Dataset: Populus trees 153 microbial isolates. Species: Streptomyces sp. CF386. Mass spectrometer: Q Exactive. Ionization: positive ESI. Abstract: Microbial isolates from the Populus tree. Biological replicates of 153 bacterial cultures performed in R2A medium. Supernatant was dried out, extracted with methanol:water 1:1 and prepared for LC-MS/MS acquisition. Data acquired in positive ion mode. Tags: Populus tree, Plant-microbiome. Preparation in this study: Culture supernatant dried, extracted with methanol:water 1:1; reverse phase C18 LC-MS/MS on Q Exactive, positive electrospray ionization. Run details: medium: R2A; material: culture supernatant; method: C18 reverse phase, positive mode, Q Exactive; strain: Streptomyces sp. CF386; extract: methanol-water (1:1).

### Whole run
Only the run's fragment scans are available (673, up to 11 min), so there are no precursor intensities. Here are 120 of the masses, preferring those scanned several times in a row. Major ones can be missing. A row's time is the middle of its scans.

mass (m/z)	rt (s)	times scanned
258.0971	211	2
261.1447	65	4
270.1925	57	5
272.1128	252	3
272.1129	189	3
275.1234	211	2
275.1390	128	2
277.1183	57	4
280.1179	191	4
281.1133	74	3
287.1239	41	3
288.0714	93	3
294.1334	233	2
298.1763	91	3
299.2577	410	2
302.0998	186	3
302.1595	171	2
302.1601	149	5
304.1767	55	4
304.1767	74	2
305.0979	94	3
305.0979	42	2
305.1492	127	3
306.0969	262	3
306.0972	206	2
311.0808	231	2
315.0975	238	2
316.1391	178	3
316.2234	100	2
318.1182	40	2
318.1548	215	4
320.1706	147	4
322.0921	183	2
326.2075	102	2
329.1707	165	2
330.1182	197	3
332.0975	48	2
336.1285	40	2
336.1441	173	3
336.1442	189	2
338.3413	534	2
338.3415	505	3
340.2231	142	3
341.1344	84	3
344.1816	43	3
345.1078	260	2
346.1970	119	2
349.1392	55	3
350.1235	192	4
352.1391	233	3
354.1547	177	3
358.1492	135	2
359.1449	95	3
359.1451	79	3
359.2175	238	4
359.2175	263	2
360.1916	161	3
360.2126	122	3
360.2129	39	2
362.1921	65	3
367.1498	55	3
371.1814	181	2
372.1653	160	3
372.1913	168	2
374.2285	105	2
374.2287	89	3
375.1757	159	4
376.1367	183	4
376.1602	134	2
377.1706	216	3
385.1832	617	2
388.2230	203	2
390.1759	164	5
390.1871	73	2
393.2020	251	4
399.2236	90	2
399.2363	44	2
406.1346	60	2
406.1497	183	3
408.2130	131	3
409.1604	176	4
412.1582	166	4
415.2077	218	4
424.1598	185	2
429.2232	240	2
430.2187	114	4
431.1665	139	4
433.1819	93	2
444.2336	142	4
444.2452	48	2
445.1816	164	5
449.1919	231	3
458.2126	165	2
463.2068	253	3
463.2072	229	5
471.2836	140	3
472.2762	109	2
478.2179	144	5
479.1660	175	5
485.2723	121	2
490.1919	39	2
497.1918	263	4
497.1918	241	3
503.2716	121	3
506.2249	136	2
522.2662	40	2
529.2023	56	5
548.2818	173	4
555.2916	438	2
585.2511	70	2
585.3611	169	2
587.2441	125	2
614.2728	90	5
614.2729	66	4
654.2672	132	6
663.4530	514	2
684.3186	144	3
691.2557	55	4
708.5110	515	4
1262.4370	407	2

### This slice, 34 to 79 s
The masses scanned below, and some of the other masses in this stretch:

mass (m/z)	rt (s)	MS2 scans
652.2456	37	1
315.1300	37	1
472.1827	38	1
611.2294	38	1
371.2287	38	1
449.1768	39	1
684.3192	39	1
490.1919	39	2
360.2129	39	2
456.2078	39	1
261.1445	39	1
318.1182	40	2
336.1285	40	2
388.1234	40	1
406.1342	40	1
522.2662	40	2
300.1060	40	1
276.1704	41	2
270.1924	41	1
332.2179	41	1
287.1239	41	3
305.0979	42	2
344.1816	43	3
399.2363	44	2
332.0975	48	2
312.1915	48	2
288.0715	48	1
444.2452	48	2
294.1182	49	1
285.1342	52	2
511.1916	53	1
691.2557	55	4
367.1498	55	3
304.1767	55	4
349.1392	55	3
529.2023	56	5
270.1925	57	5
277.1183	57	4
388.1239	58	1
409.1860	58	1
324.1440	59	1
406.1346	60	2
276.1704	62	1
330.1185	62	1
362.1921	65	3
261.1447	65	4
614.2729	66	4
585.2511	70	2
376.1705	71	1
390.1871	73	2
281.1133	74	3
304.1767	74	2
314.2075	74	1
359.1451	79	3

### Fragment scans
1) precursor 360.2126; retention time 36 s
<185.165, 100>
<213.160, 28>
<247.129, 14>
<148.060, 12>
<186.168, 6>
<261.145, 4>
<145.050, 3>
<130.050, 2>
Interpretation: C16H30N3O6+; most likely C16H29N3O6 as [M+H]+. No structure assigned. Class: Polypeptides.
Structure candidates for C16H29N3O6 [M+H]+, most likely first:
- Leu-Val-Glu, CC(C)CC(N)C(=O)NC(C(=O)NC(CCC(=O)O)C(=O)O)C(C)C, p=0.07
- Ile-Val-Glu, CCC(C)C(N)C(=O)NC(C(=O)NC(CCC(=O)O)C(=O)O)C(C)C, p=0.05
- none of these, p=0.88
Fragment ions:
- 261.145: C11H21N2O5+ loss of C5H9NO
- 247.129: C10H19N2O5+
- 213.160: C11H21N2O2+
- 185.165: C10H21N2O+
- 148.060: C5H10NO4+

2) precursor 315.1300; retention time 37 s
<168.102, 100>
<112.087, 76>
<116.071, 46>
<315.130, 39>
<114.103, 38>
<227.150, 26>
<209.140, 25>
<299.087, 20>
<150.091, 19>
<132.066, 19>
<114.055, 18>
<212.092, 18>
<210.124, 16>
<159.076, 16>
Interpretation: Tentative composition C12H19N4O6+.
Fragment ions:
- 315.130: precursor
- 227.150: C10H19N4O2+ loss of C2O4
- 212.092: C10H14NO4+
- 210.124: C10H16N3O2+
- 209.140: C10H17N4O+
- 168.102: C9H14NO2+
- 159.076: C6H11N2O3+
- 150.091: C9H12NO+
- 132.066: C5H10NO3+
- 116.071: C5H10NO2+
- 114.103: C5H12N3+
- 114.055: C5H8NO2+
- 112.087: C5H10N3+

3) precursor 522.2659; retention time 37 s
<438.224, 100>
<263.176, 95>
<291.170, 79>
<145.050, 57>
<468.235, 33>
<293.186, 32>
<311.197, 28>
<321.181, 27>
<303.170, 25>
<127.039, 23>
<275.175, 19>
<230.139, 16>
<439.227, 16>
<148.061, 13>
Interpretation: Neutral losses: 3 H2O to 468.235. Fragments with one fitting formula: 148.061 C5H10NO4+, 145.050 C6H9O4+, 127.039 C6H7O3+. No confident formula. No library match.

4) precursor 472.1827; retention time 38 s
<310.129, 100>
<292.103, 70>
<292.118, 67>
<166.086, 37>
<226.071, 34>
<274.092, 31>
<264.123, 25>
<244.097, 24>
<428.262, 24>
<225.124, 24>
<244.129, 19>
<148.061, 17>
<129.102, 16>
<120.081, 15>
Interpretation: Neutral losses: C6H10O5 to 310.129, C6H12O6 to 292.118. Fragments with one fitting formula: 148.061 C5H10NO4+, 129.102 C6H13N2O+, 120.081 C8H10N+. Tentative formulas, best first: C22H26N5O7+, score 0.22. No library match.

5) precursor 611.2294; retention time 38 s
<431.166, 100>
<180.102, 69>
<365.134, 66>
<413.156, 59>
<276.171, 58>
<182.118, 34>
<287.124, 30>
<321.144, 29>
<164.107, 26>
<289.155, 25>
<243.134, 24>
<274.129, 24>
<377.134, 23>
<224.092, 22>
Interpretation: Neutral losses: C6H12O6 to 431.166, C12H20O10 to 287.124. Fragments with one fitting formula: 164.107 C10H14NO+. No confident formula. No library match.

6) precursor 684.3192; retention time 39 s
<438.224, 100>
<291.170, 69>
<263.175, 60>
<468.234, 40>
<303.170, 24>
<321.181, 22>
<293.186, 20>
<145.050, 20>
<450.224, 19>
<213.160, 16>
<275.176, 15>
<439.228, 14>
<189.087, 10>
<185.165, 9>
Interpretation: Tentative formulas, best first: C28H50N3O16+, score 0.64. If right, neutral C28H49N3O16, [M+H]+. Assuming C28H50N3O16+: fragment formulas: 321.181 C17H25N2O4+, 303.170 C17H23N2O3+, 293.186 C16H25N2O3+, 291.170 C16H23N2O3+, 275.176 C16H23N2O2+, 263.175 C15H23N2O2+, 213.160 C11H21N2O2+, 189.087 C7H13N2O4+, 185.165 C10H21N2O+, 145.050 C6H9O4+. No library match.

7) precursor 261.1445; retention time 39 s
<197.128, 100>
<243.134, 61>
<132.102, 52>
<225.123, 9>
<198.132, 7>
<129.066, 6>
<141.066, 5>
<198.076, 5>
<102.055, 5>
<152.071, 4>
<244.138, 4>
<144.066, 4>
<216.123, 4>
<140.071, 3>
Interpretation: Tentatively Glu-Leu, CC(C)CC(NC(=O)C(N)CCC(=O)O)C(=O)O or a related isomer (C11H20N2O5, [M+H]+). Class: Carboxylic acids and derivatives.
Structure candidates for C11H20N2O5 [M+H]+, most likely first:
- Glu-Leu, CC(C)CC(NC(=O)C(N)CCC(=O)O)C(=O)O, p=0.34
- glutamylisoleucine, CCC(C)C(NC(=O)C(N)CCC(=O)O)C(=O)O, p=0.05
- none of these, p=0.61
Fragment ions:
- 243.134: C11H19N2O4+ loss of H2O
- 225.123: C11H17N2O3+ loss of 2 H2O
- 198.076: C9H12NO4+
- 197.128: C10H17N2O2+ loss of CH2O2 + H2O
- 152.071: C8H10NO2+
- 141.066: C6H9N2O2+
- 132.102: C6H14NO2+
- 129.066: C5H9N2O2+
- 102.055: C4H8NO2+

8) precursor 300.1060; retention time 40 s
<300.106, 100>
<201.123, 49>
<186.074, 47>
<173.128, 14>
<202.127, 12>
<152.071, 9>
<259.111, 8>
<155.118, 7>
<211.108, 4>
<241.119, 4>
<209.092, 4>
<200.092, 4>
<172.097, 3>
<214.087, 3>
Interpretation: Fragments with one fitting formula: 172.097 C8H14NO3+, 152.071 C8H10NO2+. No confident formula. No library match.

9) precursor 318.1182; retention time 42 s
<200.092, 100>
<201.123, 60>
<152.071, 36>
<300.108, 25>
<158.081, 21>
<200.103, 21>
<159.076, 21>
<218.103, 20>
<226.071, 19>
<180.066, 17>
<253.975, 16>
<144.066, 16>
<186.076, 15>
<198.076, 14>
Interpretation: C13H20NO8+; most likely C13H19NO8 as [M+H]+. No structure assigned.
Fragment ions:
- 300.108: C13H18NO7+ loss of H2O
- 226.071: C10H12NO5+ loss of C3H8O3
- 218.103: C9H16NO5+
- 200.092: C9H14NO4+
- 198.076: C9H12NO4+
- 186.076: C8H12NO4+
- 180.066: C9H10NO3+
- 158.081: C7H12NO3+
- 152.071: C8H10NO2+
- 144.066: C6H10NO3+

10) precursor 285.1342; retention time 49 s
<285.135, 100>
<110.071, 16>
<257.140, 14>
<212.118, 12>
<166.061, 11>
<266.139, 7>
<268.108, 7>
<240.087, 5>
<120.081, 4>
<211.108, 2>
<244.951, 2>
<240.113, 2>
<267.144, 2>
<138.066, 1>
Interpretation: Tentatively CYCLO(-HIS-PHE), O=C1NC(Cc2cnc[nH]2)C(=O)NC1Cc1ccccc1 or a related isomer (C15H16N4O2, [M+H]+).
Fragment ions:
- 285.135: precursor
- 268.108: C15H14N3O2+ loss of NH3
- 257.140: C14H17N4O+ loss of CO
- 240.113: C14H14N3O+ loss of CH3NO
- 212.118: C13H14N3+ loss of C2H3NO2
- 166.061: C7H8N3O2+
- 138.066: C6H8N3O+
- 120.081: C8H10N+
- 110.071: C5H8N3+

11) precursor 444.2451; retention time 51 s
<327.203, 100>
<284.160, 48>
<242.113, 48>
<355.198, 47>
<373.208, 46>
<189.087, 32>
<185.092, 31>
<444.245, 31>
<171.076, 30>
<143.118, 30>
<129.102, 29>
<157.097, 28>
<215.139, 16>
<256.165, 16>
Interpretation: C19H34N5O7+; most likely C19H33N5O7 as [M+H]+. No structure assigned.
Fragment ions:
- 444.245: precursor
- 373.208: C16H29N4O6+ loss of C3H5NO
- 355.198: C16H27N4O5+ loss of C3H7NO2
- 327.203: C15H27N4O4+
- 284.160: C13H22N3O4+
- 256.165: C12H22N3O3+
- 242.113: C10H16N3O4+
- 215.139: C10H19N2O3+
- 189.087: C7H13N2O4+
- 185.092: C8H13N2O3+
- 171.076: C7H11N2O3+
- 157.097: C7H13N2O2+
- 143.118: C7H15N2O+
- 129.102: C6H13N2O+

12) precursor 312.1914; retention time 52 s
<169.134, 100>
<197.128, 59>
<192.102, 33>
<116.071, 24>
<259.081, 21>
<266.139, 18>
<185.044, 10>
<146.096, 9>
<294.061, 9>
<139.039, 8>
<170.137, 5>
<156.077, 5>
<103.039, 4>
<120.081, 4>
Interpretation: Tentatively Pro-Val-Pro, CC(C)C(NC(=O)C1CCCN1)C(=O)N1CCCC1C(=O)O or a related isomer (C15H25N3O4, [M+H]+).
Structure candidates for C15H25N3O4 [M+H]+, most likely first:
- Pro-Val-Pro, CC(C)C(NC(=O)C1CCCN1)C(=O)N1CCCC1C(=O)O, p=0.40
- Val-pro-pro, CC(C)C(N)C(=O)N1CCCC1C(=O)N1CCCC1C(=O)O, p=0.11
- none of these, p=0.49
Fragment ions:
- 266.139: C14H20NO4+ loss of CH6N2
- 197.128: C10H17N2O2+
- 192.102: C11H14NO2+
- 169.134: C9H17N2O+
- 156.077: C6H10N3O2+
- 146.096: C10H12N+
- 139.039: C7H7O3+
- 120.081: C8H10N+
- 116.071: C5H10NO2+
- 103.039: C4H7O3+

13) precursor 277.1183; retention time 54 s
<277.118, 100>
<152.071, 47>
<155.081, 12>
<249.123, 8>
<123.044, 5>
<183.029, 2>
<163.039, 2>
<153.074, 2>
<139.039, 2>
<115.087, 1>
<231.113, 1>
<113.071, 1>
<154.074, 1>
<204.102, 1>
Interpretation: [M+H]+ of C14H16N2O4; probably JS-3, O=C1NC(Cc2ccc(O)c(O)c2)C(=O)N2CCCC12 or a near isomer. Class: Carboxylic acids and derivatives.
Fragment ions:
- 277.118: precursor
- 249.123: C13H17N2O3+ loss of CO
- 163.039: C9H7O3+
- 155.081: C7H11N2O2+
- 152.071: C8H10NO2+
- 139.039: C7H7O3+
- 123.044: C7H7O2+

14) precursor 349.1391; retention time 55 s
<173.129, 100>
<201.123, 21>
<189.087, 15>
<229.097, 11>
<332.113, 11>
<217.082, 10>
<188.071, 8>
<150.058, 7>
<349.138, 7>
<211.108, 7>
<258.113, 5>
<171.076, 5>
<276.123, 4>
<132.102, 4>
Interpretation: Composition C17H21N2O6+; not identified further.

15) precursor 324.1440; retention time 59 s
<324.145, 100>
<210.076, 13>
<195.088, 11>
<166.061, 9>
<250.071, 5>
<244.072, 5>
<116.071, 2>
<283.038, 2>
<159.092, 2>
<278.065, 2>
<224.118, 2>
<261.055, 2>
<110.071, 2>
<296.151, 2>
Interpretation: Fragments with one fitting formula: 159.092 C10H11N2+, 116.071 C5H10NO2+, 110.071 C5H8N3+. Often a marker: 159.092 (tryptophan immonium); isomers are possible. No confident formula. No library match.

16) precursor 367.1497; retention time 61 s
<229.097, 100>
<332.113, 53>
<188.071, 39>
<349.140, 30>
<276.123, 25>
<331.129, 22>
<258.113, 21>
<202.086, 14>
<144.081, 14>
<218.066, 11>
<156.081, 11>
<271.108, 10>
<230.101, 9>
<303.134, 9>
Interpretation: [M+H]+ of C17H22N2O7; probably 1-beta-D-Glucopyranosyl-L-tryptophan, NC(Cc1cn(C2OC(CO)C(O)C(O)C2O)c2ccccc12)C(=O)O or a near isomer.
Fragment ions:
- 349.140: C17H21N2O6+ loss of H2O
- 332.113: C17H18NO6+ loss of H2O + NH3
- 331.129: C17H19N2O5+ loss of 2 H2O
- 303.134: C16H19N2O4+ loss of CH2O2 + H2O
- 276.123: C15H18NO4+ loss of C2H5NO3
- 271.108: C15H15N2O3+
- 258.113: C15H16NO3+
- 229.097: C13H13N2O2+
- 218.066: C8H12NO6+
- 202.086: C12H12NO2+
- 188.071: C11H10NO2+
- 156.081: C11H10N+
- 144.081: C10H10N+

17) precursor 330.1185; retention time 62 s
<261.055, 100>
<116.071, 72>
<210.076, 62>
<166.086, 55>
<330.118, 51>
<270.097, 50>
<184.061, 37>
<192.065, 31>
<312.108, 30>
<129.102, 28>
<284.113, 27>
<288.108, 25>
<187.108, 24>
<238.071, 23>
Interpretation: Composition C14H20NO8+; not identified further.
Fragment ions:
- 330.118: precursor
- 312.108: C14H18NO7+ loss of H2O
- 288.108: C12H18NO7+ loss of C2H2O
- 284.113: C13H18NO6+ loss of CH2O2
- 270.097: C12H16NO6+ loss of C2H4O2
- 238.071: C11H12NO5+ loss of C3H8O3
- 210.076: C10H12NO4+
- 192.065: C10H10NO3+
- 184.061: C8H10NO4+
- 166.086: C9H12NO2+
- 116.071: C5H10NO2+

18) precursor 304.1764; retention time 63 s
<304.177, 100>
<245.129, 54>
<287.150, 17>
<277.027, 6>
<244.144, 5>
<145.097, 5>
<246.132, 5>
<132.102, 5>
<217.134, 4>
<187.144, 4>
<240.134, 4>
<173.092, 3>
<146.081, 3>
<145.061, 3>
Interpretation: Tentatively N=C(N)NCCCC1NC(=O)C(Cc2ccccc2)NC1=O or a related isomer (C15H21N5O2, [M+H]+).
Fragment ions:
- 304.177: precursor
- 287.150: C15H19N4O2+ loss of NH3
- 245.129: C14H17N2O2+ loss of CH5N3
- 244.144: C14H18N3O+ loss of CH4N2O
- 217.134: C13H17N2O+ loss of C2H5N3O
- 187.144: C9H19N2O2+
- 145.097: C6H13N2O2+
- 132.102: C6H14NO2+

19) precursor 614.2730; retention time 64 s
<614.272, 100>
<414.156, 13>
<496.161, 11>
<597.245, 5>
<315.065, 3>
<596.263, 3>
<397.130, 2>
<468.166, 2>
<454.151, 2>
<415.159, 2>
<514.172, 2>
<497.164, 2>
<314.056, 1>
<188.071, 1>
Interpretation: Neutral losses: H2O to 596.263. Tentative formulas, best first: C31H40N3O10+, score 0.18. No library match.

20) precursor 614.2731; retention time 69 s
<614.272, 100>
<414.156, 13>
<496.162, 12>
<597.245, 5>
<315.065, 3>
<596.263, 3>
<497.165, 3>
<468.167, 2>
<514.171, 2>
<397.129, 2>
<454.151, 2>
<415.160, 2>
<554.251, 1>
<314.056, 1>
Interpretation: Neutral losses: H2O to 596.263. Tentative formulas, best first: C31H40N3O10+, score 0.14. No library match.

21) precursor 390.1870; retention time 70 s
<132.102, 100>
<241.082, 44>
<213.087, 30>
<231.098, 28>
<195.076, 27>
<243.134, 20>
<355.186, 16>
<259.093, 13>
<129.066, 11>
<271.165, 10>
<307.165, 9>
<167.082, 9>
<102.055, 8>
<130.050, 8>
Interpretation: Tentatively Glu-Ile-Glu, CCC(C)C(NC(=O)C(N)CCC(=O)O)C(=O)NC(CCC(=O)O)C(=O)O or a related isomer (C16H27N3O8, [M+H]+).
Fragment ions:
- 271.165: C13H23N2O4+
- 259.093: C10H15N2O6+
- 243.134: C11H19N2O4+
- 241.082: C10H13N2O5+
- 231.098: C9H15N2O5+
- 213.087: C9H13N2O4+
- 195.076: C9H11N2O3+
- 167.082: C8H11N2O2+
- 132.102: C6H14NO2+
- 130.050: C5H8NO3+
- 129.066: C5H9N2O2+
- 102.055: C4H8NO2+

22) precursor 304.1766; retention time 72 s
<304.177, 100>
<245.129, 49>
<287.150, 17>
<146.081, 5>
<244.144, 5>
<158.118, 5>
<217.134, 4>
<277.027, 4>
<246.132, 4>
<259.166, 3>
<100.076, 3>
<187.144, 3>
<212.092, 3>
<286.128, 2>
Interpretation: Tentatively N=C(N)NCCCC1NC(=O)C(Cc2ccccc2)NC1=O or a related isomer (C15H21N5O2, [M+H]+). Class: Carboxylic acids and derivatives.
Fragment ions:
- 304.177: precursor
- 287.150: C15H19N4O2+ loss of NH3
- 245.129: C14H17N2O2+ loss of CH5N3
- 244.144: C14H18N3O+ loss of CH4N2O
- 217.134: C13H17N2O+ loss of C2H5N3O
- 187.144: C9H19N2O2+
- 158.118: C8H16NO2+
- 100.076: C5H10NO+

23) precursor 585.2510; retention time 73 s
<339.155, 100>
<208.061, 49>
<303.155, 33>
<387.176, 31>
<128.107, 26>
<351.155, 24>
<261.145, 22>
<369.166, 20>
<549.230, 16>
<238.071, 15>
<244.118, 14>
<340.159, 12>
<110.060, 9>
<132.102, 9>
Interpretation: Tentative composition C23H41N2O15+. A better scan would help confirm this.
Fragment ions:
- 549.230: C23H37N2O13+ loss of 2 H2O
- 387.176: C17H27N2O8+
- 303.155: C13H23N2O6+
- 261.145: C11H21N2O5+
- 244.118: C11H18NO5+
- 238.071: C11H12NO5+
- 208.061: C10H10NO4+
- 132.102: C6H14NO2+
- 128.107: C7H14NO+
- 110.060: C6H8NO+

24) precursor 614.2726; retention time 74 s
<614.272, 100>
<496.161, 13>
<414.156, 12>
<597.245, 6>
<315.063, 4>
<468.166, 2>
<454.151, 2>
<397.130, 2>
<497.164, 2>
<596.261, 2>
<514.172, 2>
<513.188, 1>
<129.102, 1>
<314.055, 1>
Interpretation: Neutral losses: NH3 to 597.245, H2O to 596.261. Fragments with one fitting formula: 129.102 C6H13N2O+. Tentative formulas, best first: C31H40N3O10+, score 0.23; C32H36N7O6+, score 0.09. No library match.

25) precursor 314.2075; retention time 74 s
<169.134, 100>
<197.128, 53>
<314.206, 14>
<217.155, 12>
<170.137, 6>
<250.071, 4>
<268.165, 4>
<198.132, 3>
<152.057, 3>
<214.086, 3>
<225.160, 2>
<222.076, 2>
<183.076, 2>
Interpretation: [M+H]+ of C15H27N3O4; probably Pro-Val-Val, CC(C)C(NC(=O)C(NC(=O)C1CCCN1)C(C)C)C(=O)O or a near isomer. Class: Polypeptides.
Fragment ions:
- 314.206: precursor
- 217.155: C10H21N2O3+ loss of C5H7NO
- 197.128: C10H17N2O2+
- 169.134: C9H17N2O+

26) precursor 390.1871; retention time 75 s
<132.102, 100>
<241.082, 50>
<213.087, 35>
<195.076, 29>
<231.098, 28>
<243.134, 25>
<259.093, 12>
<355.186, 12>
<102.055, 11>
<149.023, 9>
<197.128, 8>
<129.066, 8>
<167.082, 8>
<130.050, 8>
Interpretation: Tentatively Glu-Ile-Glu, CCC(C)C(NC(=O)C(N)CCC(=O)O)C(=O)NC(CCC(=O)O)C(=O)O or a related isomer (C16H27N3O8, [M+H]+).
Fragment ions:
- 259.093: C10H15N2O6+
- 243.134: C11H19N2O4+
- 241.082: C10H13N2O5+
- 231.098: C9H15N2O5+
- 213.087: C9H13N2O4+
- 197.128: C10H17N2O2+
- 195.076: C9H11N2O3+
- 167.082: C8H11N2O2+
- 149.023: C8H5O3+
- 132.102: C6H14NO2+
- 130.050: C5H8NO3+
- 129.066: C5H9N2O2+
- 102.055: C4H8NO2+

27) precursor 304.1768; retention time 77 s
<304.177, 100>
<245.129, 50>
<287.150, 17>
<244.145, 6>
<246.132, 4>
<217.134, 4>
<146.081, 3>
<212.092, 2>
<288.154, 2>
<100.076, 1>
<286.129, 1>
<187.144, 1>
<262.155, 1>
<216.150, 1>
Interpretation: Tentatively N=C(N)NCCCC1NC(=O)C(Cc2ccccc2)NC1=O or a related isomer (C15H21N5O2, [M+H]+). Class: Carboxylic acids and derivatives.
Fragment ions:
- 304.177: precursor
- 287.150: C15H19N4O2+ loss of NH3
- 245.129: C14H17N2O2+ loss of CH5N3
- 244.145: C14H18N3O+ loss of CH4N2O
- 217.134: C13H17N2O+ loss of C2H5N3O

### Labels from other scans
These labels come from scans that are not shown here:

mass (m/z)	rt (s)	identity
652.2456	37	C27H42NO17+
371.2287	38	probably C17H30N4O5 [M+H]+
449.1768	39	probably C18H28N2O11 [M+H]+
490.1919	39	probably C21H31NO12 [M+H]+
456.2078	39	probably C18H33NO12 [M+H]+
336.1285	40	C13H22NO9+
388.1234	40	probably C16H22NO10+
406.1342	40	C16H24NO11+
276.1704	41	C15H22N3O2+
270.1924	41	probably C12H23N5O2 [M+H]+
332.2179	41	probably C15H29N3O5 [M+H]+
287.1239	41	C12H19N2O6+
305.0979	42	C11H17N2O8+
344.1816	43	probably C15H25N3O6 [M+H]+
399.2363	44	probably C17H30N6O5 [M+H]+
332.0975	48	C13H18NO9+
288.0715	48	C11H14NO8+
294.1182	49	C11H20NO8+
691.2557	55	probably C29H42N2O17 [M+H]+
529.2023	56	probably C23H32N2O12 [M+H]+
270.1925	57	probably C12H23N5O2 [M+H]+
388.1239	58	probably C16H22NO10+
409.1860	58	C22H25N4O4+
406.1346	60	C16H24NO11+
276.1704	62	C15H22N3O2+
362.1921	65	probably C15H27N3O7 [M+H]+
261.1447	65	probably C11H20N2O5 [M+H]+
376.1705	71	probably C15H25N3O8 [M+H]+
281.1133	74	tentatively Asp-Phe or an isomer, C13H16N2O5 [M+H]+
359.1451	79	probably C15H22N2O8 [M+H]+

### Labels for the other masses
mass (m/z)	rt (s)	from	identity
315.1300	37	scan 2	tentatively C12H19N4O6+
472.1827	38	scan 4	unknown
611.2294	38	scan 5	unknown
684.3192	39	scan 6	unknown
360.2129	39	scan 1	probably C16H29N3O6 [M+H]+
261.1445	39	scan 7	tentatively Glu-Leu or an isomer, C11H20N2O5 [M+H]+
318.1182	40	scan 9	probably C13H19NO8 [M+H]+
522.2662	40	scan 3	unknown
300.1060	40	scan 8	unknown
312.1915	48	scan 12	tentatively Pro-Val-Pro or an isomer, C15H25N3O4 [M+H]+
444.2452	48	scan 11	probably C19H33N5O7 [M+H]+
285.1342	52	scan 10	tentatively CYCLO(-HIS-PHE) or an isomer, C15H16N4O2 [M+H]+
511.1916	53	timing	probably [M+H-H2O]+ of the molecule that gives 529.2023 (C23H32N2O12)
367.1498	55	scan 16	likely 1-beta-D-Glucopyranosyl-L-tryptophan or an isomer, C17H22N2O7 [M+H]+
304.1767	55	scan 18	tentatively N=C(N)NCCCC1NC(=O)C(Cc2ccccc2)NC1=O or an isomer, C15H21N5O2 [M+H]+
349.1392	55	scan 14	probably C17H21N2O6+
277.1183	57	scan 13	likely JS-3 or an isomer, C14H16N2O4 [M+H]+
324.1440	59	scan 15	unknown
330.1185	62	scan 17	C14H20NO8+
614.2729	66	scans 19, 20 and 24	unknown
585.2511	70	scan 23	tentatively C23H41N2O15+
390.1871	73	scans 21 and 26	tentatively Glu-Ile-Glu or an isomer, C16H27N3O8 [M+H]+
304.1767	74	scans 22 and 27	tentatively N=C(N)NCCCC1NC(=O)C(Cc2ccccc2)NC1=O or an isomer, C15H21N5O2 [M+H]+
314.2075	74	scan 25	likely Pro-Val-Val or an isomer, C15H27N3O4 [M+H]+

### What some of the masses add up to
- At 56 s, 2 masses probably come from one molecule, C23H32N2O12: 529.2023 [M+H]+ and 511.1916 [M+H-H2O]+.